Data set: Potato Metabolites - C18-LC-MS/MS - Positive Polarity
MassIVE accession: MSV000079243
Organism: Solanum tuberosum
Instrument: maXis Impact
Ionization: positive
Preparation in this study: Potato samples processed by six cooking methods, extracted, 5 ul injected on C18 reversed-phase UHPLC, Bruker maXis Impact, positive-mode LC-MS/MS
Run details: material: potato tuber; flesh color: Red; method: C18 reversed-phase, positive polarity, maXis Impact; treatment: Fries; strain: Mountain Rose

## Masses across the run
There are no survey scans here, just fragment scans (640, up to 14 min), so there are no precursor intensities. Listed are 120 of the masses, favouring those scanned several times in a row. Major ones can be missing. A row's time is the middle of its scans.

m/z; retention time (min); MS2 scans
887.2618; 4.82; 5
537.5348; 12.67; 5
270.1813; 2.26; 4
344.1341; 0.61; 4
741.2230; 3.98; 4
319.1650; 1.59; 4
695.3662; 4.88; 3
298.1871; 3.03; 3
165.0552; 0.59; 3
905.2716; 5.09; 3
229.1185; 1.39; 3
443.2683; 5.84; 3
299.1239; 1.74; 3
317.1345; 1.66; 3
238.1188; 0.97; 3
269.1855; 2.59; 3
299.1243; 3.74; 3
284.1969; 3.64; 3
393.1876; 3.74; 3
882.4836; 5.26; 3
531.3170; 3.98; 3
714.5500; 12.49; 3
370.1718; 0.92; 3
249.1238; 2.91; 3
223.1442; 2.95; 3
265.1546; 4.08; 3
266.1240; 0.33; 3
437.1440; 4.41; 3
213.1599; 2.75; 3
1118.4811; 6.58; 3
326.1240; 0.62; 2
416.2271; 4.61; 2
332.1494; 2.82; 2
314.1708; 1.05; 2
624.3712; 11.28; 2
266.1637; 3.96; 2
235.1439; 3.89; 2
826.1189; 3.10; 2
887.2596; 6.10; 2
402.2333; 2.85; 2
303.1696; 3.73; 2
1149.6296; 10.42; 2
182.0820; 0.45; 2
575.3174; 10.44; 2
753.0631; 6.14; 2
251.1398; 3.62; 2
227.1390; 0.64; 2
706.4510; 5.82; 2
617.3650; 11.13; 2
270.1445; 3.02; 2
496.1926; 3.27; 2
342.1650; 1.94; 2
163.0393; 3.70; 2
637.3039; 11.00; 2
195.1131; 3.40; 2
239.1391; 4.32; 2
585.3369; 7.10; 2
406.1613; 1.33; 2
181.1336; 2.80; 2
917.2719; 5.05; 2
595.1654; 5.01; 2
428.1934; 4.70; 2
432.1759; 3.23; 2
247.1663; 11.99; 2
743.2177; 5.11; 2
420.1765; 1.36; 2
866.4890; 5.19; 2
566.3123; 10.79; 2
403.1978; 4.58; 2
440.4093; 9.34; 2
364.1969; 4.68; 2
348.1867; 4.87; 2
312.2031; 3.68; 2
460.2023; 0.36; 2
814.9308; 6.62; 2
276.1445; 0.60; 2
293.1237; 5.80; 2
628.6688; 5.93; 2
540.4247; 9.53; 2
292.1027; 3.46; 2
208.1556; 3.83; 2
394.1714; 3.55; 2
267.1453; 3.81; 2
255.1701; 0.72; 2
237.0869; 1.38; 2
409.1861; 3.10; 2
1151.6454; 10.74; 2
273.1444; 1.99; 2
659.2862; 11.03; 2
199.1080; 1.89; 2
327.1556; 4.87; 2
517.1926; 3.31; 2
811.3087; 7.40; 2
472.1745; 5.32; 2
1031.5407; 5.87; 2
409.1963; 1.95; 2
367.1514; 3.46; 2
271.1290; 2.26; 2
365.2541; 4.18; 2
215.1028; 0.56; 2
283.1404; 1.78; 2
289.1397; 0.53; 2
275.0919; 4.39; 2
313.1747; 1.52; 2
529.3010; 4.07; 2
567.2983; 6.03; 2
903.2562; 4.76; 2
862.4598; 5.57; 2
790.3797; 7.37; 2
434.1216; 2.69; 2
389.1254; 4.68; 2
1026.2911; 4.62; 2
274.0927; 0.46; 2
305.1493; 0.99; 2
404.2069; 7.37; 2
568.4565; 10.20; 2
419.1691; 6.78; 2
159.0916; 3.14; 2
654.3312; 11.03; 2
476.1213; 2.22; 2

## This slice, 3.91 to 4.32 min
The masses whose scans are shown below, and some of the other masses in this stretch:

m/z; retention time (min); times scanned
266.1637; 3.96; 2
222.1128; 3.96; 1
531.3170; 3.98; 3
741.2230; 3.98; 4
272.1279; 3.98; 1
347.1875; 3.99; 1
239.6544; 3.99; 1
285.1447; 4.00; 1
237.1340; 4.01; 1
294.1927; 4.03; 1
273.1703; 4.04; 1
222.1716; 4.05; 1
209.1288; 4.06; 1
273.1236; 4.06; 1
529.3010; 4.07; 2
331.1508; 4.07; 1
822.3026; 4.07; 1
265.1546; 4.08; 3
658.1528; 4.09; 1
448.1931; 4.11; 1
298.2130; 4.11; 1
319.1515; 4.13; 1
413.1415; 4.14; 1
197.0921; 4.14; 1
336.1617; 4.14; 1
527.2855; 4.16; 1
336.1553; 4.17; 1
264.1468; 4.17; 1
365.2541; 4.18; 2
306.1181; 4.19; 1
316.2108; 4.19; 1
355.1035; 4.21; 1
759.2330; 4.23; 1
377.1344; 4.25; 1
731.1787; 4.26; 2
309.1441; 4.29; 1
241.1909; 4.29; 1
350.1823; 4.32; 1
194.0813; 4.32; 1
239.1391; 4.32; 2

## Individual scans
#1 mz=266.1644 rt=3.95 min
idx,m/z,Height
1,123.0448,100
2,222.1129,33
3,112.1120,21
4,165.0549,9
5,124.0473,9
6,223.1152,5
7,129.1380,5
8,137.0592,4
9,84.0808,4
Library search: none. No formula scored well. By mass alone: 112.1120 C7H14N+.

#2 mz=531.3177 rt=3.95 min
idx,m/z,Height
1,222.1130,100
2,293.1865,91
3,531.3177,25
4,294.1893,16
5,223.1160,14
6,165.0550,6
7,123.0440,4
[M+H]+ of C28H42N4O6, probably Kukoamine A, O=C(CCc1ccc(O)c(O)c1)NCCCNCCCCNCCCNC(=O)CCc1ccc(O)c(O)c1. Confidence 0.80. Class: Phenols.
Assigned peaks:
123.0440: C7H7O2+
165.0550: C9H9O3+
222.1130: C12H16NO3+
293.1865: C16H25N2O3+
531.3177: precursor
Candidates for C28H42N4O6 [M+H]+, with the chance of each:
Kukoamine A, O=C(CCc1ccc(O)c(O)c1)NCCCNCCCCNCCCNC(=O)CCc1ccc(O)c(O)c1, p=0.80
Kukoamine B, NCCCN(CCCCNCCCNC(=O)CCc1ccc(O)c(O)c1)C(=O)CCc1ccc(O)c(O)c1, p=0.14
something else, p=0.06

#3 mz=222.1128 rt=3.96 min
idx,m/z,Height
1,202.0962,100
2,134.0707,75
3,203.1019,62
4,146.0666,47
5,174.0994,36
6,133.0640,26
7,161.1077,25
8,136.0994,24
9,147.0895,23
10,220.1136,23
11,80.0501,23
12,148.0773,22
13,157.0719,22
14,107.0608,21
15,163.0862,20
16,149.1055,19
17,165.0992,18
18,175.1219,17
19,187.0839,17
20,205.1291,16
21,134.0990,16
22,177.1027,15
Best ion formula, uncertain: C12H16NO3+. Some main peaks are unassigned, so the spectrum may be mixed.

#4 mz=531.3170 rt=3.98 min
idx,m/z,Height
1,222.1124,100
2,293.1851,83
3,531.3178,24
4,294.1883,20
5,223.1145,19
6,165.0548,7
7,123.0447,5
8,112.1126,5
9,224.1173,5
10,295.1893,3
[M+H]+ of C28H42N4O6, probably Kukoamine A, O=C(CCc1ccc(O)c(O)c1)NCCCNCCCCNCCCNC(=O)CCc1ccc(O)c(O)c1. Confidence 0.78. Class: Phenols.
Assigned peaks:
112.1126: C7H14N+
123.0447: C7H7O2+
165.0548: C9H9O3+
222.1124: C12H16NO3+
293.1851: C16H25N2O3+
531.3178: precursor
Candidates for C28H42N4O6 [M+H]+, with the chance of each:
Kukoamine A, O=C(CCc1ccc(O)c(O)c1)NCCCNCCCCNCCCNC(=O)CCc1ccc(O)c(O)c1, p=0.78
Kukoamine B, NCCCN(CCCCNCCCNC(=O)CCc1ccc(O)c(O)c1)C(=O)CCc1ccc(O)c(O)c1, p=0.14
something else, p=0.08

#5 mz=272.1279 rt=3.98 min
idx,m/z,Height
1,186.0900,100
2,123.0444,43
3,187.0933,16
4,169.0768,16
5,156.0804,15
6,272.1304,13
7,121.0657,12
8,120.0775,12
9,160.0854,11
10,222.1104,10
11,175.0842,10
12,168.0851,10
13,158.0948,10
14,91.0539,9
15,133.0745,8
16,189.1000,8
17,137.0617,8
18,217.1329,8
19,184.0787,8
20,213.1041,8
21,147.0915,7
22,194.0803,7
Likely formula C16H17NO3 ([M+H]+, ion C16H18NO3+). Confidence 0.85.
Assigned peaks:
91.0539: C7H7+ loss of C9H11NO3
121.0657: C8H9O+ loss of C8H9NO2
123.0444: C7H7O2+ loss of C9H11NO
156.0804: C11H10N+ loss of C5H8O3
186.0900: C12H12NO+ loss of C4H6O2
194.0803: C10H12NO3+ loss of C6H6
272.1304: precursor

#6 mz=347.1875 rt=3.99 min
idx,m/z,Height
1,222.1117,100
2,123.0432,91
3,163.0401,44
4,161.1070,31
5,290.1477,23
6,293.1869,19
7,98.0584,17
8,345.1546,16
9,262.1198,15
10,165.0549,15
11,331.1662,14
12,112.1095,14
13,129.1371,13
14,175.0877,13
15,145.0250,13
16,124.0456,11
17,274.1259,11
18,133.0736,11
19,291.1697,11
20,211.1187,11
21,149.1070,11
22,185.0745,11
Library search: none. No formula scored well. By mass alone: 161.1070 C10H13N2+, 149.1070 C9H13N2+.

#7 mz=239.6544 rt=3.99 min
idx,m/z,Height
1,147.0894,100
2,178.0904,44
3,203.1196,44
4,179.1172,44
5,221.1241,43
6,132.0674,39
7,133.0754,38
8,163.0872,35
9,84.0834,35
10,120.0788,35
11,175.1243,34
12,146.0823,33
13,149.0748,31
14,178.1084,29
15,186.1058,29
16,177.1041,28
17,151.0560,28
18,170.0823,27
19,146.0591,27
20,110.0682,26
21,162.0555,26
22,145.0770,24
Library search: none. No formula scored well.

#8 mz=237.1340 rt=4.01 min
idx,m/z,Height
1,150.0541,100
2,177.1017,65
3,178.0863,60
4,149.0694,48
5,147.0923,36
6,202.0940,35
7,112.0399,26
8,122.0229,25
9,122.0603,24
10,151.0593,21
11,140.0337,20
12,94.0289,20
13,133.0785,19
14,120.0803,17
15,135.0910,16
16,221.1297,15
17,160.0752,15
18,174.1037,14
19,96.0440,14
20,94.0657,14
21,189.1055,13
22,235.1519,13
Best ion formula, uncertain: C11H17N4O2+. The call may need more than this one scan. Confidence 0.74.
Assigned peaks:
94.0289: C5H4NO+ loss of C6H13N3O
94.0657: C6H8N+ loss of C5H9N3O2
96.0440: C5H6NO+ loss of C6H11N3O
112.0399: C5H6NO2+ loss of C6H11N3
120.0803: C8H10N+ loss of C3H7N3O2
122.0229: C6H4NO2+ loss of C5H13N3
122.0603: C7H8NO+ loss of C4H9N3O
135.0910: C8H11N2+ loss of C3H6N2O2
140.0337: C4H4N4O2+•
147.0923: C9H11N2+ loss of C2H6N2O2
150.0541: C8H8NO2+ loss of C3H9N3
160.0752: C10H10NO+ loss of CH7N3O
174.1037: C10H12N3+ loss of CH5NO2
177.1017: C10H13N2O+ loss of CH4N2O
178.0863: C10H12NO2+ loss of CH5N3

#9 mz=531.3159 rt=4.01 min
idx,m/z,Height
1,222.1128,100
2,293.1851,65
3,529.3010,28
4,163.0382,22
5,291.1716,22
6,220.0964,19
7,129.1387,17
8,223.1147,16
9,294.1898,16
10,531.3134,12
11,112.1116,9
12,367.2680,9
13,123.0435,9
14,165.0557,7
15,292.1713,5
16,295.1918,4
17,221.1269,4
[M+H]+ of C28H42N4O6, probably Kukoamine A, O=C(CCc1ccc(O)c(O)c1)NCCCNCCCCNCCCNC(=O)CCc1ccc(O)c(O)c1. Confidence 0.72. Class: Phenols.
Assigned peaks:
112.1116: C7H14N+
123.0435: C7H7O2+
129.1387: C7H17N2+
163.0382: C9H7O3+
165.0557: C9H9O3+
220.0964: C12H14NO3+
221.1269: C12H17N2O2+
222.1128: C12H16NO3+
291.1716: C16H23N2O3+
292.1713: C20H22NO+
293.1851: C16H25N2O3+
367.2680: C19H35N4O3+ loss of C9H8O3
531.3134: precursor
Candidates for C28H42N4O6 [M+H]+, with the chance of each:
Kukoamine A, O=C(CCc1ccc(O)c(O)c1)NCCCNCCCCNCCCNC(=O)CCc1ccc(O)c(O)c1, p=0.72
Kukoamine B, NCCCN(CCCCNCCCNC(=O)CCc1ccc(O)c(O)c1)C(=O)CCc1ccc(O)c(O)c1, p=0.21
Kukoamine C, NCCCN(CCCCN(CCCN)C(=O)CCc1ccc(O)c(O)c1)C(=O)CCc1ccc(O)c(O)c1, p=0.03
something else, p=0.04

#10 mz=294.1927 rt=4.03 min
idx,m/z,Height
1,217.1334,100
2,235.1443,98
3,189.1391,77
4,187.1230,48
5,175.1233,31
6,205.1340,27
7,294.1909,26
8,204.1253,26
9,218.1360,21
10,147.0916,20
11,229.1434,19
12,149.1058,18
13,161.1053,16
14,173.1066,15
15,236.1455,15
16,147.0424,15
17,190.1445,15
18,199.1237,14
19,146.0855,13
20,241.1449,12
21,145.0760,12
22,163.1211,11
Likely formula C14H23N5O2 ([M+H]+, ion C14H24N5O2+). This scan alone may not settle the call. Confidence 0.85.
Assigned peaks:
145.0760: C9H9N2+ loss of C5H15N3O2
147.0424: C7H5N3O+•
147.0916: C9H11N2+ loss of C5H13N3O2
173.1066: C11H13N2+ loss of C3H11N3O2
175.1233: C11H15N2+ loss of C3H9N3O2
187.1230: C12H15N2+ loss of C2H9N3O2
189.1391: C12H17N2+ loss of C2H7N3O2
199.1237: C13H15N2+
204.1253: C10H14N5+ loss of C4H10O2
205.1340: C12H17N2O+ loss of C2H7N3O
217.1334: C13H17N2O+ loss of CH7N3O
229.1434: C13H17N4+
235.1443: C13H19N2O2+ loss of CH5N3
241.1449: C14H17N4+ loss of 2 H2O + NH3
294.1909: precursor

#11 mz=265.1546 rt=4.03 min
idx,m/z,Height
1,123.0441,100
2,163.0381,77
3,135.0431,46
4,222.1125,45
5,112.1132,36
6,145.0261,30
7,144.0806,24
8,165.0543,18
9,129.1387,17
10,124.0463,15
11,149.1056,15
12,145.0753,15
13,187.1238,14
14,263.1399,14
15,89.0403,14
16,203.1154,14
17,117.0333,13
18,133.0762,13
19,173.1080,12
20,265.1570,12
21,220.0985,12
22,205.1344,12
Likely formula C14H20N2O3 ([M+H]+, ion C14H21N2O3+). Confidence 0.83.
Assigned peaks:
112.1132: C7H14N+ loss of C7H7NO3
117.0333: C8H5O+ loss of C6H16N2O2
123.0441: C7H7O2+ loss of C7H14N2O
129.1387: C7H17N2+ loss of C7H4O3
133.0762: C8H9N2+ loss of C6H12O3
135.0431: C8H7O2+ loss of C6H14N2O
144.0806: C10H10N+ loss of C4H11NO3
145.0753: C9H9N2+ loss of C5H12O3
163.0381: C9H7O3+ loss of C5H14N2
165.0543: C9H9O3+ loss of C5H12N2
173.1080: C11H13N2+ loss of C3H8O3
187.1238: C12H15N2+ loss of C2H6O3
205.1344: C12H17N2O+ loss of C2H4O2
222.1125: C12H16NO3+ loss of C2H5N
265.1570: precursor
Candidates for C14H20N2O3 [M+H]+, with the chance of each:
CN(C)CCCNC(=O)C=Cc1ccc(O)c(O)c1, p=0.09
N-(5-aminopentyl)-3-(3,4-dihydroxyphenyl)prop-2-enamide, NCCCCCNC(=O)C=Cc1ccc(O)c(O)c1 (in silico), p=0.04
CNCCCCNC(=O)C=Cc1ccc(O)c(O)c1 (in silico), p=0.03
something else, p=0.84

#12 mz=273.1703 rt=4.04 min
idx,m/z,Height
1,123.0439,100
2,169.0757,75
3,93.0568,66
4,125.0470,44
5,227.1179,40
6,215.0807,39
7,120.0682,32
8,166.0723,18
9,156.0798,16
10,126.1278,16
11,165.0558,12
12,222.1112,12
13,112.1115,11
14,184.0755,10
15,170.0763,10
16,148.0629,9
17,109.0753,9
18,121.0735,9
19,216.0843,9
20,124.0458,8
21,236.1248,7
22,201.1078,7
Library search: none. No formula scored well. By mass alone: 126.1278 C8H16N+, 112.1115 C7H14N+.

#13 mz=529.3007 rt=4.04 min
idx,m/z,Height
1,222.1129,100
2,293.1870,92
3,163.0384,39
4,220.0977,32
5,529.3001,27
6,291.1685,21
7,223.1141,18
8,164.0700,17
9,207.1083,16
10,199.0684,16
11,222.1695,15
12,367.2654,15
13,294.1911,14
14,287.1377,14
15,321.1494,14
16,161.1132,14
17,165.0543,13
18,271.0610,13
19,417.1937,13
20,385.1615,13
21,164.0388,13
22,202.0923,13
Likely formula C28H40N4O6 ([M+H]+, ion C28H41N4O6+). This scan alone may not settle the call. Confidence 0.90.
Assigned peaks:
163.0384: C9H7O3+
164.0700: C9H10NO2+
165.0543: C9H9O3+
207.1083: C6H15N4O4+
220.0977: C12H14NO3+
222.1129: C12H16NO3+
222.1695: C10H24NO4+
287.1377: C16H19N2O3+
291.1685: C16H23N2O3+
293.1870: C16H25N2O3+
321.1494: C21H21O3+
367.2654: C25H35O2+ loss of C3H6N4O4
385.1615: C22H25O6+ loss of C6H16N4
417.1937: C26H27NO4+•
529.3001: precursor
Candidates for C28H40N4O6 [M+H]+, with the chance of each:
O=C(C=Cc1ccc(O)c(O)c1)NCCCNCCCCNCCCNC(=O)CCc1ccc(O)c(O)c1 (in silico), p=0.16
something else, p=0.84

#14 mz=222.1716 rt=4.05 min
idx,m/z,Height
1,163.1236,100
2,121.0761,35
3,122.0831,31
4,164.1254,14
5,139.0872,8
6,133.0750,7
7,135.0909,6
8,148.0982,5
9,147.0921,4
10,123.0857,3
Likely formula C11H19N5 ([M+H]+, ion C11H20N5+). Confidence 0.96.
Assigned peaks:
121.0761: C7H9N2+ loss of C4H11N3
122.0831: C7H10N2+•
133.0750: C8H9N2+ loss of C3H11N3
135.0909: C8H11N2+ loss of C3H9N3
163.1236: C10H15N2+ loss of CH5N3

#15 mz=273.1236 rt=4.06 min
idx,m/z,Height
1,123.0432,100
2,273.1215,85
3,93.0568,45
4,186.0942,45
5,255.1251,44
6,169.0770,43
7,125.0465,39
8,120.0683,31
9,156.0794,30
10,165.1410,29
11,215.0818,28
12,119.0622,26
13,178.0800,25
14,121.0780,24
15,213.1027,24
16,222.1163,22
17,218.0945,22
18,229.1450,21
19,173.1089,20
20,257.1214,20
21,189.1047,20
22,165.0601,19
Best ion formula, uncertain: C15H17N2O3+.

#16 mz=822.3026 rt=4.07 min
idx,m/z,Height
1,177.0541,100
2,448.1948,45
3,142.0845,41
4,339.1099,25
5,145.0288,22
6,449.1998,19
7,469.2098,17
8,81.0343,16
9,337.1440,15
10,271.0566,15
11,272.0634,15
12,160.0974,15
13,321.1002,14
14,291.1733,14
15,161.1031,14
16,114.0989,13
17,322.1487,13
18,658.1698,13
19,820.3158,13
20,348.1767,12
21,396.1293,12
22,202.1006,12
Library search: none. No formula scored well. By mass alone: 160.0974 C7H14NO3+, 81.0343 C5H5O+.

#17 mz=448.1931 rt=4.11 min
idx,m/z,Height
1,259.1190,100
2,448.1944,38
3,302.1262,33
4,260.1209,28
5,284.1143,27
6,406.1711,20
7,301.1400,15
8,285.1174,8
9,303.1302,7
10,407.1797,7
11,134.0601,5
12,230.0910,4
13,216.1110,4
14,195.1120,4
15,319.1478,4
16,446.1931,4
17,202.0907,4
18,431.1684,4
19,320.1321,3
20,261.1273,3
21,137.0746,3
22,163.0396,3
[M+H]+ of C19H25N7O6; best candidate, uncertain: NC1=NC2NCC(CNc3ccc(C(=O)NC(CCC(=O)O)C(=O)O)cc3)NC2C(=O)N1. Confidence 0.55. Class: Carboxylic acids and derivatives.
Assigned peaks:
134.0601: C8H8NO+
406.1711: C18H24N5O6+ loss of CH2N2
448.1944: precursor
Candidates for C19H25N7O6 [M+H]+, with the chance of each:
NC1=NC2NCC(CNc3ccc(C(=O)NC(CCC(=O)O)C(=O)O)cc3)NC2C(=O)N1, p=0.55
something else, p=0.45

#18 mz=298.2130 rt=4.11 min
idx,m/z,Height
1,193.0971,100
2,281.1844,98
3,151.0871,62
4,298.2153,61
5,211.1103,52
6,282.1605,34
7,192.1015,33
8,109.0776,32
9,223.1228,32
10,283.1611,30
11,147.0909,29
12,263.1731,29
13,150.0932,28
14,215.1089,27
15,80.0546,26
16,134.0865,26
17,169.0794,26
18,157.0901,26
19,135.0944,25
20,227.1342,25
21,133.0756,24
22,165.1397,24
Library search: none. Tentative formulas, best first: C15H28N3O3+ 0.44. By mass alone: 165.1397 C10H17N2+.

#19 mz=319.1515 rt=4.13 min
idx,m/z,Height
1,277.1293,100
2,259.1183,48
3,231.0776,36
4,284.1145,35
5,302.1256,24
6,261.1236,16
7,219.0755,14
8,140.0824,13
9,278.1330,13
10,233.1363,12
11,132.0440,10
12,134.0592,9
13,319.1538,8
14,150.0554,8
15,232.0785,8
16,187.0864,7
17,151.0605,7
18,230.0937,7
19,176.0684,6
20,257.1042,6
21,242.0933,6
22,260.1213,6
Best ion formula, uncertain: C14H19N6O3+. This scan alone may not settle the call. Confidence 0.72.
Assigned peaks:
132.0440: C8H6NO+ loss of C6H13N5O2
134.0592: C8H8NO+ loss of C6H11N5O2
140.0824: C6H10N3O+ loss of C8H9N3O2
150.0554: C8H8NO2+ loss of C6H11N5O
151.0605: C6H7N4O+ loss of C8H12N2O2
187.0864: C11H11N2O+ loss of C3H8N4O2
219.0755: C11H11N2O3+ loss of C3H8N4
230.0937: C12H12N3O2+ loss of C2H7N3O
231.0776: C12H11N2O3+ loss of C2H8N4
242.0933: C13H12N3O2+ loss of CH7N3O
257.1042: C13H13N4O2+ loss of CH6N2O
259.1183: C13H15N4O2+ loss of CH4N2O
277.1293: C13H17N4O3+ loss of CH2N2
284.1145: C14H14N5O2+ loss of H2O + NH3
302.1256: C14H16N5O3+ loss of NH3
319.1538: precursor

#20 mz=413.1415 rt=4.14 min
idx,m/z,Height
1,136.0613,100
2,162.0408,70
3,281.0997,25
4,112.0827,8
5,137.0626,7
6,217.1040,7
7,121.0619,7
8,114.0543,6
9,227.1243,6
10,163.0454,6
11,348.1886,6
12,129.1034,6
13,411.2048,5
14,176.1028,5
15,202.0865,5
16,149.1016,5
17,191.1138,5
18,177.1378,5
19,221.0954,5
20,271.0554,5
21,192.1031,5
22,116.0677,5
[M+H]+ of C15H20N6O8, probably N6-Threonylcarbamoyladenosine, CC(O)C(NC(=O)Nc1ncnc2c1ncn2C1OC(CO)C(O)C1O)C(=O)O. Confidence 0.76.
Assigned peaks:
114.0543: C5H8NO2+
121.0619: C3H9N2O3+
176.1028: C6H14N3O3+
177.1378: C11H17N2+
191.1138: C6H15N4O3+
192.1031: C11H14NO2+
202.0865: C12H12NO2+
217.1040: C6H13N6O3+ loss of C9H8O5
271.0554: C10H11N2O7+ loss of C5H10N4O
281.0997: C10H13N6O4+ loss of C5H8O4
Candidates for C15H20N6O8 [M+H]+, with the chance of each:
N6-Threonylcarbamoyladenosine, CC(O)C(NC(=O)Nc1ncnc2c1ncn2C1OC(CO)C(O)C1O)C(=O)O, p=0.76
CC(O)C(NC(=O)N(c1ncnc2nc[nH]c12)C1OC(CO)C(O)C1O)C(=O)O, p=0.05
something else, p=0.19

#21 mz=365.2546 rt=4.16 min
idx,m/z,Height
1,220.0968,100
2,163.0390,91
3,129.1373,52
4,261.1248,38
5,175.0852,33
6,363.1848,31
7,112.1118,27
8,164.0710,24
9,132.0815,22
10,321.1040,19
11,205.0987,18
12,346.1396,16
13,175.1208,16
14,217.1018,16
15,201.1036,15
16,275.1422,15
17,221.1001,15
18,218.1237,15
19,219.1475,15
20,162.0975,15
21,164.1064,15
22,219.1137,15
Likely formula C19H32N4O3 ([M+H]+, ion C19H33N4O3+). This scan alone may not settle the call. Confidence 0.93.
Assigned peaks:
112.1118: C7H14N+
129.1373: C7H17N2+
132.0815: C9H10N+
163.0390: C9H7O3+
164.0710: C9H10NO2+
164.1064: C10H14NO+
175.0852: C10H11N2O+ loss of C9H22N2O2
219.1137: C12H15N2O2+ loss of C7H18N2O
219.1475: C13H19N2O+ loss of C6H14N2O2
220.0968: C12H14NO3+ loss of C7H19N3
Candidates for C19H32N4O3 [M+H]+, with the chance of each:
COC(=O)c1ccc(C(=O)NCCCNCCCCNCCCN)cc1, p=0.19
NCCCNCCCCNCCCNC(=O)C=Cc1ccc(O)c(O)c1 (in silico), p=0.14
something else, p=0.67

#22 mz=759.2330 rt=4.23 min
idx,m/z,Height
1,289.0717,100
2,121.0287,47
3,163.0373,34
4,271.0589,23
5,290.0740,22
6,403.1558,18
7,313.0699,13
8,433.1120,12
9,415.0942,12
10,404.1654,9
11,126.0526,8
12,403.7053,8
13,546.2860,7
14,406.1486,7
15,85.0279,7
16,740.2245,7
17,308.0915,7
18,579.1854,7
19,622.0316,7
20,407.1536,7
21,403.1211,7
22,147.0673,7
Ion formula C33H43O20+; adduct and structure open. Confidence 0.90.
Assigned peaks:
85.0279: C4H5O2+
121.0287: C7H5O2+
271.0589: C15H11O5+
289.0717: C15H13O6+
313.0699: C17H13O6+
403.1211: C17H23O11+
403.1558: C25H23O5+
407.1536: C17H27O11+
433.1120: C21H21O10+
579.1854: C31H31O11+

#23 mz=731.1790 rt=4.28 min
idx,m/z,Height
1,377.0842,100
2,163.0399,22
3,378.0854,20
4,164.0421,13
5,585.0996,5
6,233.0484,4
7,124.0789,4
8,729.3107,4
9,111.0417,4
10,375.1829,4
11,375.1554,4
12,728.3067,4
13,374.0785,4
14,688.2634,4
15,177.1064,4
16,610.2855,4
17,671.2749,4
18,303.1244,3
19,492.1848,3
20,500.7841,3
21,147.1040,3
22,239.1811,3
Best ion formula, uncertain: C32H36NaO18+. Confidence 0.81.
Assigned peaks:
163.0399: C9H7O3+

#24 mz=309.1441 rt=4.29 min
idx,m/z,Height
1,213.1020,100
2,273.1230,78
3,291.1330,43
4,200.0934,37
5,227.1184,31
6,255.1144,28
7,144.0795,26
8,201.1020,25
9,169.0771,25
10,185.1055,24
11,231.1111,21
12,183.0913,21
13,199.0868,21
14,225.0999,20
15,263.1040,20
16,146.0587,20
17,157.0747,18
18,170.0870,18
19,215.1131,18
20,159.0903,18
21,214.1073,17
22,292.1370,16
C15H21N2O5+ fits the precursor's mass; [M+H]+ of C15H20N2O5. Structure not assigned.
Assigned peaks:
144.0795: C10H10N+ loss of C5H11NO5
146.0587: C9H8NO+ loss of C6H13NO4
157.0747: C10H9N2+ loss of C5H12O5
159.0903: C10H11N2+ loss of C5H10O5
169.0771: C11H9N2+
183.0913: C12H11N2+
199.0868: C12H11N2O+
200.0934: C12H12N2O+•
201.1020: C12H13N2O+ loss of C3H8O4
213.1020: C13H13N2O+
225.0999: C11H15NO4+•
227.1184: C14H15N2O+
231.1111: C13H15N2O2+ loss of C2H6O3
255.1144: C15H15N2O2+ loss of 3 H2O
263.1040: C13H15N2O4+ loss of C2H6O
273.1230: C15H17N2O3+ loss of 2 H2O
291.1330: C15H19N2O4+ loss of H2O

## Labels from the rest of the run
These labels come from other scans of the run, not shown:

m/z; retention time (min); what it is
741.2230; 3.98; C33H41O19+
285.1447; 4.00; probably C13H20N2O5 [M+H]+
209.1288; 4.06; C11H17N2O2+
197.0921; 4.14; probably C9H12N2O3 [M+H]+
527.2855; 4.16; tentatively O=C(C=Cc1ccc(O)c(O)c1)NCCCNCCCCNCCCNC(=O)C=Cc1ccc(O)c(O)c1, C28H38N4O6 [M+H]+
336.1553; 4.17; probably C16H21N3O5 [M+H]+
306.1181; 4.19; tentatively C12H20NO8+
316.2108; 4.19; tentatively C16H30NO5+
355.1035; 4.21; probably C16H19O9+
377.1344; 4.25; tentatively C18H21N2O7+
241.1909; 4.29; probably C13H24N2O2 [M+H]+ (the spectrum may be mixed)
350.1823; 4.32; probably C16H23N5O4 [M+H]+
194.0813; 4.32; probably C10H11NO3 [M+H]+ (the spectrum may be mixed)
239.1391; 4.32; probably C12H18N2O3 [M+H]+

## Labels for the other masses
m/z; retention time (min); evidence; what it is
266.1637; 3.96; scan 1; not assigned
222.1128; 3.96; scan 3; tentatively C12H16NO3+ (the spectrum may be mixed)
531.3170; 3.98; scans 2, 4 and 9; likely Kukoamine A, C28H42N4O6 [M+H]+
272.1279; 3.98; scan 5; probably C16H17NO3 [M+H]+
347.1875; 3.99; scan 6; not assigned
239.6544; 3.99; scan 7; not assigned
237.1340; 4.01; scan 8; tentatively C11H17N4O2+
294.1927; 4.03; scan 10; probably C14H23N5O2 [M+H]+
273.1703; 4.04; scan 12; not assigned
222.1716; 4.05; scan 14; probably C11H19N5 [M+H]+
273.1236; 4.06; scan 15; tentatively C15H17N2O3+
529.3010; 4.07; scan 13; probably C28H40N4O6 [M+H]+
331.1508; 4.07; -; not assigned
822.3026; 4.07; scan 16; not assigned
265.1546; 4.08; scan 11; probably C14H20N2O3 [M+H]+
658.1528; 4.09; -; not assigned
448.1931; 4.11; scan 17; tentatively NC1=NC2NCC(CNc3ccc(C(=O)NC(CCC(=O)O)C(=O)O)cc3)NC2C(=O)N1, C19H25N7O6 [M+H]+
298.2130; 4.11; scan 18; not assigned
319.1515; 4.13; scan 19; tentatively C14H19N6O3+
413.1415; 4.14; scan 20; likely N6-Threonylcarbamoyladenosine, C15H20N6O8 [M+H]+
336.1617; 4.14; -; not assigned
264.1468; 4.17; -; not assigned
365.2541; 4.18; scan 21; probably C19H32N4O3 [M+H]+
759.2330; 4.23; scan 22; C33H43O20+
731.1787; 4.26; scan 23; tentatively C32H36NaO18+
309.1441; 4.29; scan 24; probably C15H20N2O5 [M+H]+